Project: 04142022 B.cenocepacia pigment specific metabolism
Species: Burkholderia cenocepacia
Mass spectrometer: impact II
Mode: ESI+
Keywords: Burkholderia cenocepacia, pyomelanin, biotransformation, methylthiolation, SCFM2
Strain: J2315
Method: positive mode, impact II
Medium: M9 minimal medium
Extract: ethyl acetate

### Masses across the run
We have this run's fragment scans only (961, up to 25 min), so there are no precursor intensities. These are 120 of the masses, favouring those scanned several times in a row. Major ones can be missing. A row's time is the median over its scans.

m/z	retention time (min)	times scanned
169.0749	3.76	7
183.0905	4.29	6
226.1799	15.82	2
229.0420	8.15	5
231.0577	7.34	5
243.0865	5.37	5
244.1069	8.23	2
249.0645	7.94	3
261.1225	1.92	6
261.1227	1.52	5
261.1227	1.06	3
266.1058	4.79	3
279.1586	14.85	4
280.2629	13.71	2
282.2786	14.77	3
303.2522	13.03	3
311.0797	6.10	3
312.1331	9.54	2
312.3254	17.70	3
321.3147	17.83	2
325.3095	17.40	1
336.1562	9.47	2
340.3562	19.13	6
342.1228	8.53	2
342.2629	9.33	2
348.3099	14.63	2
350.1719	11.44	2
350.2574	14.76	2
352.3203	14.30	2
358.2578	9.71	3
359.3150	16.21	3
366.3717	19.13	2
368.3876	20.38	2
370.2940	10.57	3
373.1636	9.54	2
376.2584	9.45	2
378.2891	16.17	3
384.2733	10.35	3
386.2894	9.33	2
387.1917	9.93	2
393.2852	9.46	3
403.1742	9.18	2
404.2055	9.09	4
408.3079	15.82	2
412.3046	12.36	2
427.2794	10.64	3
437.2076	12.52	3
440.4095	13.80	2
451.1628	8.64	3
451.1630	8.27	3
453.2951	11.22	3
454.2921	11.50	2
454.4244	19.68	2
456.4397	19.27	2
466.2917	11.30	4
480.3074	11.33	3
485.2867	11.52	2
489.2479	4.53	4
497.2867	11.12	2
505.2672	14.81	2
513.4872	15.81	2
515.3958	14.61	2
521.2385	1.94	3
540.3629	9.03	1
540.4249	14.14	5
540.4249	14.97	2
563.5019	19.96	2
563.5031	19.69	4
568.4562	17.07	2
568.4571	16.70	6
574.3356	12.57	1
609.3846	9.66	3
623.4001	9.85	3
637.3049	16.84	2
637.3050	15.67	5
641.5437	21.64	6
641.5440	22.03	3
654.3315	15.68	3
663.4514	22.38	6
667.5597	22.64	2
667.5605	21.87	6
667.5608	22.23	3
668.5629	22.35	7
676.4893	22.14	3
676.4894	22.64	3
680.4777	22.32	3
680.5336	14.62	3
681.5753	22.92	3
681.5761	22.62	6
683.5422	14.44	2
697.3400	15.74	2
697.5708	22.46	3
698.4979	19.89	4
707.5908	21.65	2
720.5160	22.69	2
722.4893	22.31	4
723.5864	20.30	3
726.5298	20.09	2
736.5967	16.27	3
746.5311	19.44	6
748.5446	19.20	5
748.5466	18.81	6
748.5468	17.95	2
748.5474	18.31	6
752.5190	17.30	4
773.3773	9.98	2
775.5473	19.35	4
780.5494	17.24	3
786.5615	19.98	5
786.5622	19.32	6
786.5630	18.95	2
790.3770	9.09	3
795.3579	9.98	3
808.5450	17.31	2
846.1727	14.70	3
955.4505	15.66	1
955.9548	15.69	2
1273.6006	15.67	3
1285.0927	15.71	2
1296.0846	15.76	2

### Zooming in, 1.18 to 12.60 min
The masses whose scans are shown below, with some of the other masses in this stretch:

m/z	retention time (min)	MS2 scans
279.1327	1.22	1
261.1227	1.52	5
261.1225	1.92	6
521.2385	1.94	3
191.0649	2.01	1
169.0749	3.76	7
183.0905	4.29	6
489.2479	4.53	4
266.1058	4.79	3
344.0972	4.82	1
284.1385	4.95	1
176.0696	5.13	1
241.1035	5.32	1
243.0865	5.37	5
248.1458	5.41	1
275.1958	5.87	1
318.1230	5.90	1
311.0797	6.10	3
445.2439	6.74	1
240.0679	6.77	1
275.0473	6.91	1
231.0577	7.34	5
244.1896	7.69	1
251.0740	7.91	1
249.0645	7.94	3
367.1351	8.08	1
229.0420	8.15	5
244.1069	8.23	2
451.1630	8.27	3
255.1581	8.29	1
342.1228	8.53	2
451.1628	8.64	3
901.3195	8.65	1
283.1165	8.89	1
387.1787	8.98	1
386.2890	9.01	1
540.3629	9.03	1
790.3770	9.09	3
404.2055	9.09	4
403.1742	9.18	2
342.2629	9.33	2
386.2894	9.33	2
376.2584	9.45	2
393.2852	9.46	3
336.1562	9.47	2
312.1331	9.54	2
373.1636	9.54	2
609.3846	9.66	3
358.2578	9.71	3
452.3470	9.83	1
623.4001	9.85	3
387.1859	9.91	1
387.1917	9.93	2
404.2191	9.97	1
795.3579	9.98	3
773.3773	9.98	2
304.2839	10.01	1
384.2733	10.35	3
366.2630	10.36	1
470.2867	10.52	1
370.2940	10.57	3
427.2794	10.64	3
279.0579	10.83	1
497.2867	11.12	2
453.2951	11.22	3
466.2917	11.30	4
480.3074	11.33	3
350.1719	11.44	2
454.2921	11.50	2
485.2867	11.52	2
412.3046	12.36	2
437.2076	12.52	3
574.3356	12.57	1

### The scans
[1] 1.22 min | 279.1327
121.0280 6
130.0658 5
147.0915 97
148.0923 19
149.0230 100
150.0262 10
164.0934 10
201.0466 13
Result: [M+H]+ of C14H18N2O4, probably alpha-ribazole, Cc1cc2ncn(C3OC(CO)C(O)C3O)c2cc1C. Likely class: Nucleoside and nucleotide analogues.
Peak formulas, by exact mass:
- 121.0280 C7H5O2+
- 130.0658 C9H8N+
- 147.0915 C9H11N2+ (*n1cnc2cc(C)c(C)cc21)
- 149.0230 C8H5O3+
Candidates for C14H18N2O4 [M+H]+, with the chance of each:
- alpha-ribazole, Cc1cc2ncn(C3OC(CO)C(O)C3O)c2cc1C: 78%
- none of these: 22%

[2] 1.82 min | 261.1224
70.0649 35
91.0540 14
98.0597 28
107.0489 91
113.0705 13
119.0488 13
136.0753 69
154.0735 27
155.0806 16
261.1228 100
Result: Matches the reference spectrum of cyclo(tyrosyl-prolyl). Formula C14H16N2O3, ion [M+H]+, structure O=C1C(Cc2ccc(O)cc2)N=C(O)C2CCCN12. No standard was run, so an isomer is possible. Compound class: Organic acids and derivatives / Carboxylic acids and derivatives.
Peak formulas, by exact mass:
- 70.0649 C4H8N+ pyrrolinium (proline/pyrrolidine immonium)
- 91.0540 C7H7+ benzyl/tropylium
- 98.0597 C5H8NO+
- 107.0489 C7H7O+ hydroxybenzyl
- 113.0705 C5H9N2O+
- 119.0488 C8H7O+
- 136.0753 C8H10NO+ tyrosine immonium
- 155.0806 C7H11N2O2+ (*C1N=C(O)C2CCCN2C1=O)
- 261.1228 C14H17N2O3+ (precursor)

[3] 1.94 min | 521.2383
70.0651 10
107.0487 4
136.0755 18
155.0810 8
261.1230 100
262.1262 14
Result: Elutes with scan 2, and the two masses fit one molecule, C14H16N2O3, as [M+H]+ there and [2M+H]+ here. That would make the ion C28H33N4O6+.
Peak formulas, by exact mass:
- 70.0651 C4H8N+
- 107.0487 C7H7O+
- 136.0755 C8H10NO+
- 155.0810 C7H11N2O2+
- 261.1230 C14H17N2O3+

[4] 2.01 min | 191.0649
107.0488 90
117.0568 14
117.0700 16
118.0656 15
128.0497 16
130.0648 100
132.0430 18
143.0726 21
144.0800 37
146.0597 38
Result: Small ions: 130.0648 C9H8N+, 128.0497 C9H6N+, 118.0656 C8H8N+, 117.0700 C9H9+.

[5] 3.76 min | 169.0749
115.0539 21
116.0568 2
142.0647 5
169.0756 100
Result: [M+H]+ of C11H8N2; a weak lead is Norharman, c1ccc2c(c1)[nH]c1cnccc12 or something close to it.
Peak formulas, by exact mass:
- 115.0539 C9H7+ (loss of C2H2N2)
- 142.0647 C10H8N+ (loss of HCN)
- 169.0756 C11H9N2+ (precursor)
Candidates for C11H8N2 [M+H]+, with the chance of each:
- Norharman, c1ccc2c(c1)[nH]c1cnccc12: 47%
- 5-Carboline, c1ccc2c(c1)[nH]c1ccncc12: 4%
- none of these: 49%

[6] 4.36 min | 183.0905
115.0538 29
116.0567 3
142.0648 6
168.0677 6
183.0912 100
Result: Harman, Cc1nccc2c1[nH]c1ccccc12; C12H10N2, [M+H]+. No standard was run. Likely class: Harmala alkaloids.
Peak formulas, by exact mass:
- 115.0538 C9H7+ (loss of C3H4N2)
- 142.0648 C10H8N+ (loss of C2H3N)
- 183.0912 C12H11N2+ (precursor)
Candidates for C12H10N2 [M+H]+, with the chance of each:
- Harman, Cc1nccc2c1[nH]c1ccccc12: 93%
- none of these: 7%

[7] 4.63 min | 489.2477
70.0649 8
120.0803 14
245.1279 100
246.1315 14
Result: Composition C28H33N4O4+; not identified further. Likely class: Carboxylic acids and derivatives.
Peak formulas, by exact mass:
- 70.0649 C4H8N+
- 120.0803 C8H10N+
- 245.1279 C14H17N2O2+

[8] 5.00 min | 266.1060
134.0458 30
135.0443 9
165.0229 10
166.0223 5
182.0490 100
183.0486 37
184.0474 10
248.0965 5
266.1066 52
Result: [M+H]+ of C11H15N5OS, probably CSc1nc(NCC=C(C)CO)c2[nH]cnc2n1. Likely class: Imidazopyrimidines.
Peak formulas, by exact mass:
- 134.0458 C5H4N5+
- 165.0229 C6H5N4S+ (*c1nc(SC)nc2nc[nH]c12)
- 182.0490 C6H8N5S+ (*Nc1nc(SC)nc2nc[nH]c12)
- 248.0965 C11H14N5S+ (loss of H2O)
- 266.1066 C11H16N5OS+ (precursor)
Candidates for C11H15N5OS [M+H]+, with the chance of each:
- CSc1nc(NCC=C(C)CO)c2[nH]cnc2n1: 73%
- none of these: 27%

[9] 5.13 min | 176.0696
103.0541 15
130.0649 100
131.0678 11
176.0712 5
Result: [M+H]+ of C10H9NO2, probably Indole-3-acetic acid, O=C(O)Cc1c[nH]c2ccccc12. Likely class: Indoles and derivatives.
Peak formulas, by exact mass:
- 103.0541 C8H7+ (loss of C2H3NO2)
- 130.0649 C9H8N+ indolylmethyl (quinolinium)
- 176.0712 C10H10NO2+ (precursor)
Candidates for C10H9NO2 [M+H]+, with the chance of each:
- Indole-3-acetic acid, O=C(O)Cc1c[nH]c2ccccc12: 71%
- none of these: 29%

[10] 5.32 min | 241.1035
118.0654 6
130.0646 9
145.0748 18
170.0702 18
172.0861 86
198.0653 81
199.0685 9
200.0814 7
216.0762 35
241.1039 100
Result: Small ions: 130.0646 C9H8N+.

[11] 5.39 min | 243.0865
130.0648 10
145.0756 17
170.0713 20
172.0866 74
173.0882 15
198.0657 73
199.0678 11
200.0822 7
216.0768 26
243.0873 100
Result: [M+H]+ of lumichrome (C12H10N4O2); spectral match. Cc1cc2nc3[nH]c(=O)[nH]c(=O)c3nc2cc1C.
Peak formulas, by exact mass:
- 130.0648 C9H8N+
- 145.0756 C9H9N2+ (loss of C3H2N2O2)
- 170.0713 C10H8N3+ (loss of C2H3NO2)
- 172.0866 C10H10N3+ (loss of C2HNO2)
- 198.0657 C11H8N3O+ (loss of CH3NO)
- 200.0822 C11H10N3O+ (loss of HNCO)
- 216.0768 C11H10N3O2+ (loss of HCN)
- 243.0873 C12H11N4O2+ (precursor)

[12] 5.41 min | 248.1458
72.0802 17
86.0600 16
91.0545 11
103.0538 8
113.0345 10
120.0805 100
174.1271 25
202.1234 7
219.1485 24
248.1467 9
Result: Small ions: 120.0805 C8H10N+, 103.0538 C8H7+, 91.0545 C7H7+, 72.0802 C4H10N+. Formula candidates: C15H22NS+, score 0.37.

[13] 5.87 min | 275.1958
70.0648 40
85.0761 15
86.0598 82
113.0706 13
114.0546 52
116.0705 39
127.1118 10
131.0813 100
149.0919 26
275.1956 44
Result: Ion C13H27N2O4+, likely [M+H]+ of C13H26N2O4; structure open. Likely class: Carboxylic acids and derivatives.
Peak formulas, by exact mass:
- 70.0648 C4H8N+
- 85.0761 C4H9N2+
- 86.0598 C4H8NO+
- 113.0706 C5H9N2O+
- 114.0546 C5H8NO2+
- 116.0705 C5H10NO2+
- 127.1118 C8H15O+
- 131.0813 C5H11N2O2+
- 149.0919 C5H13N2O3+
- 275.1956 C13H27N2O4+ (precursor)
Candidates for C13H26N2O4 [M+H]+, with the chance of each:
- CCCCCCCC(=O)N(O)CCCC(N)C(=O)O (in silico): 13%
- none of these: 87%

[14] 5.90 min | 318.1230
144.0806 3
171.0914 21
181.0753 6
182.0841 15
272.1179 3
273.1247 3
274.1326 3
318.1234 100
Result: Best ion formula, uncertain: C19H16N3O2+.
Peak formulas, by exact mass:
- 144.0806 C10H10N+
- 171.0914 C11H11N2+
- 181.0753 C12H9N2+
- 272.1179 C18H14N3+ (loss of CH2O2)
- 274.1326 C18H16N3+ (loss of CO2)
- 318.1234 C19H16N3O2+ (precursor)

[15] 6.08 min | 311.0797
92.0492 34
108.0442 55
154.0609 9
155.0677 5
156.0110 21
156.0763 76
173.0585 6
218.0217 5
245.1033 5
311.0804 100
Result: Level 2: Sulfadimethoxine | C12H14N4O4S | [M+H]+ | COc1cc(NS(=O)(=O)c2ccc(N)cc2)nc(OC)n1 The isomer Sulfadoxine (COc1ncnc(NS(=O)(=O)c2ccc(N)cc2)c1OC) fits about as well. (Benzenoids > Benzene and substituted derivatives).
Peak formulas, by exact mass:
- 92.0492 C6H6N+
- 108.0442 C6H6NO+
- 154.0609 C6H8N3O2+
- 156.0110 C6H6NO2S+
- 156.0763 C6H10N3O2+
- 218.0217 C6H8N3O4S+ (loss of C6H7N)
- 245.1033 C12H13N4O2+ (loss of H2O2S)
- 311.0804 C12H15N4O4S+ (precursor)

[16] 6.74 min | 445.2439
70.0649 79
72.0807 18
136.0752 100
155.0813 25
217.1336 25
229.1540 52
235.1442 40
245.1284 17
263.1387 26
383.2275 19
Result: Small ions: 72.0807 C4H10N+, 70.0649 C4H8N+. Formula candidates: C23H33N4O5+, score 0.17.

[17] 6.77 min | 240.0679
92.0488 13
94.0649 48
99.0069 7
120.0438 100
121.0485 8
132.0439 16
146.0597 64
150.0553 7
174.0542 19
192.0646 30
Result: [M+H]+ of C11H13NO3S; best candidate, uncertain: Thiobutacin, CSC(CC(=O)c1ccccc1N)C(=O)O.
Peak formulas, by exact mass:
- 92.0488 C6H6N+
- 94.0649 C6H8N+
- 99.0069 C4H3O3+
- 120.0438 C7H6NO+
- 132.0439 C8H6NO+
- 146.0597 C9H8NO+ (loss of C2H6O2S)
- 150.0553 C8H8NO2+ (loss of C3H6OS)
- 174.0542 C10H8NO2+
- 192.0646 C10H10NO3+ (loss of CH4S)
Candidates for C11H13NO3S [M+H]+, with the chance of each:
- Thiobutacin, CSC(CC(=O)c1ccccc1N)C(=O)O: 69%
- 4-anilino-2-methylsulfanyl-4-oxobutanoic acid, CSC(CC(=O)Nc1ccccc1)C(=O)O: 6%
- none of these: 25%

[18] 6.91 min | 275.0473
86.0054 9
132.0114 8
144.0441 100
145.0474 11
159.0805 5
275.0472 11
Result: Ion C13H11N2O3S+, likely [M+H]+ of C13H10N2O3S; structure open.
Peak formulas, by exact mass:
- 86.0054 C3H4NS+
- 132.0114 C4H6NO2S+
- 144.0441 C9H6NO+
- 159.0805 C11H11O+
- 275.0472 C13H11N2O3S+ (precursor)
Candidates for C13H10N2O3S [M+H]+, with the chance of each:
- Indolokine A4, O=C(C1=NC(C(=O)O)CS1)c1c[nH]c2ccccc12: 49%
- none of these: 51%

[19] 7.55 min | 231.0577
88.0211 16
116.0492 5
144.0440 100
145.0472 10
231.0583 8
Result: [M+H]+ of C12H10N2OS; best candidate, uncertain: 3-(4,5-dihydro-1,3-thiazole-2-carbonyl)-1H-indole, O=C(C1=NCCS1)c1c[nH]c2ccccc12. Likely class: Indoles and derivatives.
Peak formulas, by exact mass:
- 88.0211 C3H6NS+
- 116.0492 C8H6N+
- 144.0440 C9H6NO+ (loss of C3H5NS)
- 231.0583 C12H11N2OS+ (precursor)
Candidates for C12H10N2OS [M+H]+, with the chance of each:
- 3-(4,5-dihydro-1,3-thiazole-2-carbonyl)-1H-indole, O=C(C1=NCCS1)c1c[nH]c2ccccc12: 56%
- none of these: 44%

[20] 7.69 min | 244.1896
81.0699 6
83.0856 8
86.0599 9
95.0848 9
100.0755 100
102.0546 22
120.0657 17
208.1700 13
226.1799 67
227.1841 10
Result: Ion C13H26NO3+, likely [M+H]+ of C13H25NO3; structure open.
Peak formulas, by exact mass:
- 81.0699 C6H9+
- 83.0856 C6H11+
- 86.0599 C4H8NO+
- 95.0848 C7H11+
- 100.0755 C5H10NO+
- 102.0546 C4H8NO2+
- 120.0657 C4H10NO3+
- 208.1700 C13H22NO+ (loss of 2 H2O)
- 226.1799 C13H24NO2+ (loss of H2O)

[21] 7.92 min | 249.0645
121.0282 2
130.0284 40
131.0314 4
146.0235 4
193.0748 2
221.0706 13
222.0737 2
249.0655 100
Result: C15H8N2O2, seen as [M+H]+. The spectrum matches Tryptanthrin, O=C1c2ccccc2-n2c1nc1ccccc1c2=O (MSI level 2).
Peak formulas, by exact mass:
- 121.0282 C7H5O2+
- 193.0748 C13H9N2+ (loss of C2O2)
- 221.0706 C14H9N2O+ (loss of CO)
- 249.0655 C15H9N2O2+ (precursor)

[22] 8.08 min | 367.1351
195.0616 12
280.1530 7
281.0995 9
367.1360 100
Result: Composition C16H24NaO8+; not identified further. This scan alone may not settle the call.
Peak formulas, by exact mass:
- 195.0616 C8H12NaO4+
- 367.1360 C16H24NaO8+ (precursor)

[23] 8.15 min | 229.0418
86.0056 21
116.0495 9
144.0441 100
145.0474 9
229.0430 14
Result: Ion C12H9N2OS+, likely [M+H]+ of C12H8N2OS; structure open.
Peak formulas, by exact mass:
- 86.0056 C3H4NS+
- 116.0495 C8H6N+
- 144.0441 C9H6NO+ (loss of C3H3NS)
- 229.0430 C12H9N2OS+ (precursor)

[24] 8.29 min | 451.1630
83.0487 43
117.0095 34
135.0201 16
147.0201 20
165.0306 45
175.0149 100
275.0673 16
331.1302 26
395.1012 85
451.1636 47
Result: Best ion formula, uncertain: C19H33O8P2+.
Peak formulas, by exact mass:
- 83.0487 C5H7O+
- 135.0201 C4H8O3P+
- 147.0201 C5H8O3P+
- 165.0306 C5H10O4P+
- 175.0149 C6H8O4P+
- 395.1012 C15H25O8P2+ (loss of C4H8)
- 451.1636 C19H33O8P2+ (precursor)

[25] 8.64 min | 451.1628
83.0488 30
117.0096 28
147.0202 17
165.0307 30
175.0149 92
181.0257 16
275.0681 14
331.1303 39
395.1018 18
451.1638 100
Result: Best ion formula, uncertain: C19H33O8P2+.
Peak formulas, by exact mass:
- 83.0488 C5H7O+
- 147.0202 C5H8O3P+
- 165.0307 C5H10O4P+
- 175.0149 C6H8O4P+
- 181.0257 C5H10O5P+
- 395.1018 C15H25O8P2+ (loss of C4H8)
- 451.1638 C19H33O8P2+ (precursor)

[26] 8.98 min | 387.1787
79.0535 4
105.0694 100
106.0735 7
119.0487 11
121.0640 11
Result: [M+H]+ of C22H26O6; best candidate, uncertain: Cc1ccc(C2OC3COC(c4ccc(C)cc4)OC3C(C(O)CO)O2)cc1.
Peak formulas, by exact mass:
- 79.0535 C6H7+
- 105.0694 C8H9+
- 119.0487 C8H7O+
- 121.0640 C8H9O+
Candidates for C22H26O6 [M+H]+, with the chance of each:
- Cc1ccc(C2OC3COC(c4ccc(C)cc4)OC3C(C(O)CO)O2)cc1: 51%
- Cc1ccc(C2OCC(C3OC(c4ccc(C)cc4)OC3C(O)CO)O2)cc1: 5%
- Cc1ccc(C2OCC(C(O)C(O)C3COC(c4ccc(C)cc4)O3)O2)cc1: 4%
- none of these: 40%

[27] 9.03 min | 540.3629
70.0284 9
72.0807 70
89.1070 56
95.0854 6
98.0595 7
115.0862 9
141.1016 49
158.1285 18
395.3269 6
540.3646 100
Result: Small ions: 115.0862 C5H11N2O+, 95.0854 C7H11+, 89.1070 C4H13N2+, 72.0807 C4H10N+, 70.0284 C3H4NO+. Formula candidates: C28H50N3O7+, score 0.15.

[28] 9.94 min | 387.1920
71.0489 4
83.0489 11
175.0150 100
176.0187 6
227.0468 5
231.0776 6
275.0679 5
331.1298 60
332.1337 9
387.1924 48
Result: Best ion formula, uncertain: C21H27N2O5+.
Peak formulas, by exact mass:
- 71.0489 C4H7O+
- 83.0489 C5H7O+
- 231.0776 C12H11N2O3+
- 275.0679 C13H11N2O5+
- 331.1298 C17H19N2O5+ (loss of C4H8)
- 387.1924 C21H27N2O5+ (precursor)

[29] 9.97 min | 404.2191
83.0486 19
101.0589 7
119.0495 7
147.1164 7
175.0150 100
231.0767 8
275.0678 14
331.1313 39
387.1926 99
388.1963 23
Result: Reads as metal adduct ion.

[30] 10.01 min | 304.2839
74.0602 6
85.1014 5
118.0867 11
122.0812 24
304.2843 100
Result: Ion C17H38NO3+, likely [M+H]+ of C17H37NO3; structure open.
Peak formulas, by exact mass:
- 74.0602 C3H8NO+
- 85.1014 C6H13+
- 118.0867 C5H12NO2+
- 122.0812 C4H12NO3+
- 304.2843 C17H38NO3+ (precursor)
Candidates, with the chance of each:
- 2-(1-amino-1-dodecoxypropan-2-yl)oxyethanol, CCCCCCCCCCCCOC(N)C(C)OCCO as [M+H]+: 6%
- 2-methoxyhexadecanoic acid, CCCCCCCCCCCCCCC(OC)C(=O)O as [M+NH4]+: 4%
- N,N-diethoxy-3-(8-methylnonoxy)propan-1-amine, CCON(CCCOCCCCCCCC(C)C)OCC as [M+H]+: 3%
- none of these: 87%

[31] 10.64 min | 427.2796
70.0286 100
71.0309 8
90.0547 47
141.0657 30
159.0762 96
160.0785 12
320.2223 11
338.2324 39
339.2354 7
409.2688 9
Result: Ion C22H39N2O6+, likely [M+H]+ of C22H38N2O6; structure open. Likely class: Carboxylic acids and derivatives.
Peak formulas, by exact mass:
- 70.0286 C3H4NO+
- 90.0547 C3H8NO2+
- 141.0657 C6H9N2O2+
- 159.0762 C6H11N2O3+
- 320.2223 C19H30NO3+
- 338.2324 C19H32NO4+ (loss of C3H7NO2)
- 409.2688 C22H37N2O5+ (loss of H2O)

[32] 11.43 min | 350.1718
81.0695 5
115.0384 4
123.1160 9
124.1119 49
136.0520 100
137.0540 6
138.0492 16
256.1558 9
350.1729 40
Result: Small ions: 124.1119 C8H14N+, 81.0695 C6H9+.

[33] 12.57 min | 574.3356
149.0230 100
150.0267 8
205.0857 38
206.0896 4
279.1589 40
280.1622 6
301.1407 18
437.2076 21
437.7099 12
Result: [2M+NH4]+ of C16H22O4; a weak lead is Butyl isobutyl phthalate, CCCCOC(=O)c1ccccc1C(=O)OCC(C)C or something close to it. Likely class: Benzene and substituted derivatives. This ion alone may not settle the call.
Peak formulas, by exact mass:
- 149.0230 C8H5O3+
- 205.0857 C12H13O3+
- 279.1589 C16H23O4+
- 301.1407 C18H21O4+

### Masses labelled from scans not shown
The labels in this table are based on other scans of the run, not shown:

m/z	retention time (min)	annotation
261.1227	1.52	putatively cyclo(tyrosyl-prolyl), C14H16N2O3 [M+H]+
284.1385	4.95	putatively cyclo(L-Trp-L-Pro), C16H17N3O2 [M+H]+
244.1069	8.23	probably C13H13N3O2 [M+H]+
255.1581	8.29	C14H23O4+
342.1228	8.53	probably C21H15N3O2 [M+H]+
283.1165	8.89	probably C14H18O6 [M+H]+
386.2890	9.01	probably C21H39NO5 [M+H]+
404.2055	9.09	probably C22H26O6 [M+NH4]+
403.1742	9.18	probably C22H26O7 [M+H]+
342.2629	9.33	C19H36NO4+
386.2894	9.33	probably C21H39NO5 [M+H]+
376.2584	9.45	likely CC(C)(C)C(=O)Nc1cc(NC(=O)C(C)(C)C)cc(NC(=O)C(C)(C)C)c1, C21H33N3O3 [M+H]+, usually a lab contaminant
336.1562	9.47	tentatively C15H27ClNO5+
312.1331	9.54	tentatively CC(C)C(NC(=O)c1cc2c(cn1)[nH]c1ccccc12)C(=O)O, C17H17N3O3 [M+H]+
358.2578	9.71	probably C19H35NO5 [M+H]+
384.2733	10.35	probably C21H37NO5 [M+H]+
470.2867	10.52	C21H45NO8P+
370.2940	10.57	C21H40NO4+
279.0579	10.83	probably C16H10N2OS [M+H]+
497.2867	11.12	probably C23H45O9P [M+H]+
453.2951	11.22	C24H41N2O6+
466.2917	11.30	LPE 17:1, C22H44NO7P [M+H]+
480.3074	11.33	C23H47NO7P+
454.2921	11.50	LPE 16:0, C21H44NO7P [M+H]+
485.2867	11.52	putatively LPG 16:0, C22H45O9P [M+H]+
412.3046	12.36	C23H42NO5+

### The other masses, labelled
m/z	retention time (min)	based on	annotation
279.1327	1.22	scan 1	likely alpha-ribazole, C14H18N2O4 [M+H]+
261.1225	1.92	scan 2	putatively cyclo(tyrosyl-prolyl), C14H16N2O3 [M+H]+
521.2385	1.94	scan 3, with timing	probably [2M+H]+ of the molecule that gives 261.1225 (putatively cyclo(tyrosyl-prolyl))
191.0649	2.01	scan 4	no label
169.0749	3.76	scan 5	tentatively Norharman or an isomer, C11H8N2 [M+H]+
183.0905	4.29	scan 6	Harman, C12H10N2 [M+H]+
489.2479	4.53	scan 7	C28H33N4O4+
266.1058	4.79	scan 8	likely CSc1nc(NCC=C(C)CO)c2[nH]cnc2n1, C11H15N5OS [M+H]+
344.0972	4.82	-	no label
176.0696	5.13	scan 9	likely Indole-3-acetic acid, C10H9NO2 [M+H]+
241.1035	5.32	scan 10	no label
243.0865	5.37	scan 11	putatively lumichrome, C12H10N4O2 [M+H]+
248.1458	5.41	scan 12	no label
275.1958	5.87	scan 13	probably C13H26N2O4 [M+H]+
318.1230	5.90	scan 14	tentatively C19H16N3O2+
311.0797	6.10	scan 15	putatively Sulfadimethoxine or an isomer, C12H14N4O4S [M+H]+, often an added standard
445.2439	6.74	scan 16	no label
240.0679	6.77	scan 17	tentatively Thiobutacin, C11H13NO3S [M+H]+
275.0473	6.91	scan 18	probably C13H10N2O3S [M+H]+
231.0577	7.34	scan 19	tentatively 3-(4,5-dihydro-1,3-thiazole-2-carbonyl)-1H-indole, C12H10N2OS [M+H]+
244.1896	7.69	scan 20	probably C13H25NO3 [M+H]+
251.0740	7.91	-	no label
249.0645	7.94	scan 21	putatively Tryptanthrin, C15H8N2O2 [M+H]+
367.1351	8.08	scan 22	probably C16H24NaO8+
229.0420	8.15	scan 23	probably C12H8N2OS [M+H]+
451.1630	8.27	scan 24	tentatively C19H33O8P2+
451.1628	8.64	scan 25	tentatively C19H33O8P2+
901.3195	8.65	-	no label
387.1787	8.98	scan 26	tentatively Cc1ccc(C2OC3COC(c4ccc(C)cc4)OC3C(C(O)CO)O2)cc1, C22H26O6 [M+H]+
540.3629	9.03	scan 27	no label
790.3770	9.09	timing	probably [2M+NH4]+ of the molecule that gives 404.2055 (C22H26O6)
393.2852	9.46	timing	probably [M+NH4]+ of the molecule that gives 376.2584 (C21H33N3O3), usually a lab contaminant
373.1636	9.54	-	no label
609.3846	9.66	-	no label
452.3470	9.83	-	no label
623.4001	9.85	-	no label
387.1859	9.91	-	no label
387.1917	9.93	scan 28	tentatively C21H27N2O5+
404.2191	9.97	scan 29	probably a metal adduct ion
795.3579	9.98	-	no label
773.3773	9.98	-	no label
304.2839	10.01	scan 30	probably C17H37NO3 [M+H]+
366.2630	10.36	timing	probably [M+H-H2O]+ of the molecule that gives 384.2733 (C21H37NO5)
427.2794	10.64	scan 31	probably C22H38N2O6 [M+H]+
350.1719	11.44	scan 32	no label
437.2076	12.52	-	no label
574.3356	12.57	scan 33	tentatively Butyl isobutyl phthalate or an isomer, C16H22O4 [2M+NH4]+, usually a lab contaminant

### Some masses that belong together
- At 1.92 min, 2 masses probably come from one molecule, putatively cyclo(tyrosyl-prolyl) (C14H16N2O3): 261.1225 [M+H]+ and 521.2385 [2M+H]+.
- At 9.09 min, 2 masses probably come from one molecule, C22H26O6: 404.2055 [M+NH4]+ and 790.3770 [2M+NH4]+.
- At 9.45 min, 2 masses probably come from one molecule, likely CC(C)(C)C(=O)Nc1cc(NC(=O)C(C)(C)C)cc(NC(=O)C(C)(C)C)c1 (C21H33N3O3), usually a lab contaminant: 376.2584 [M+H]+ and 393.2852 [M+NH4]+.
- At 10.35 min, 2 masses probably come from one molecule, C21H37NO5: 384.2733 [M+H]+ and 366.2630 [M+H-H2O]+.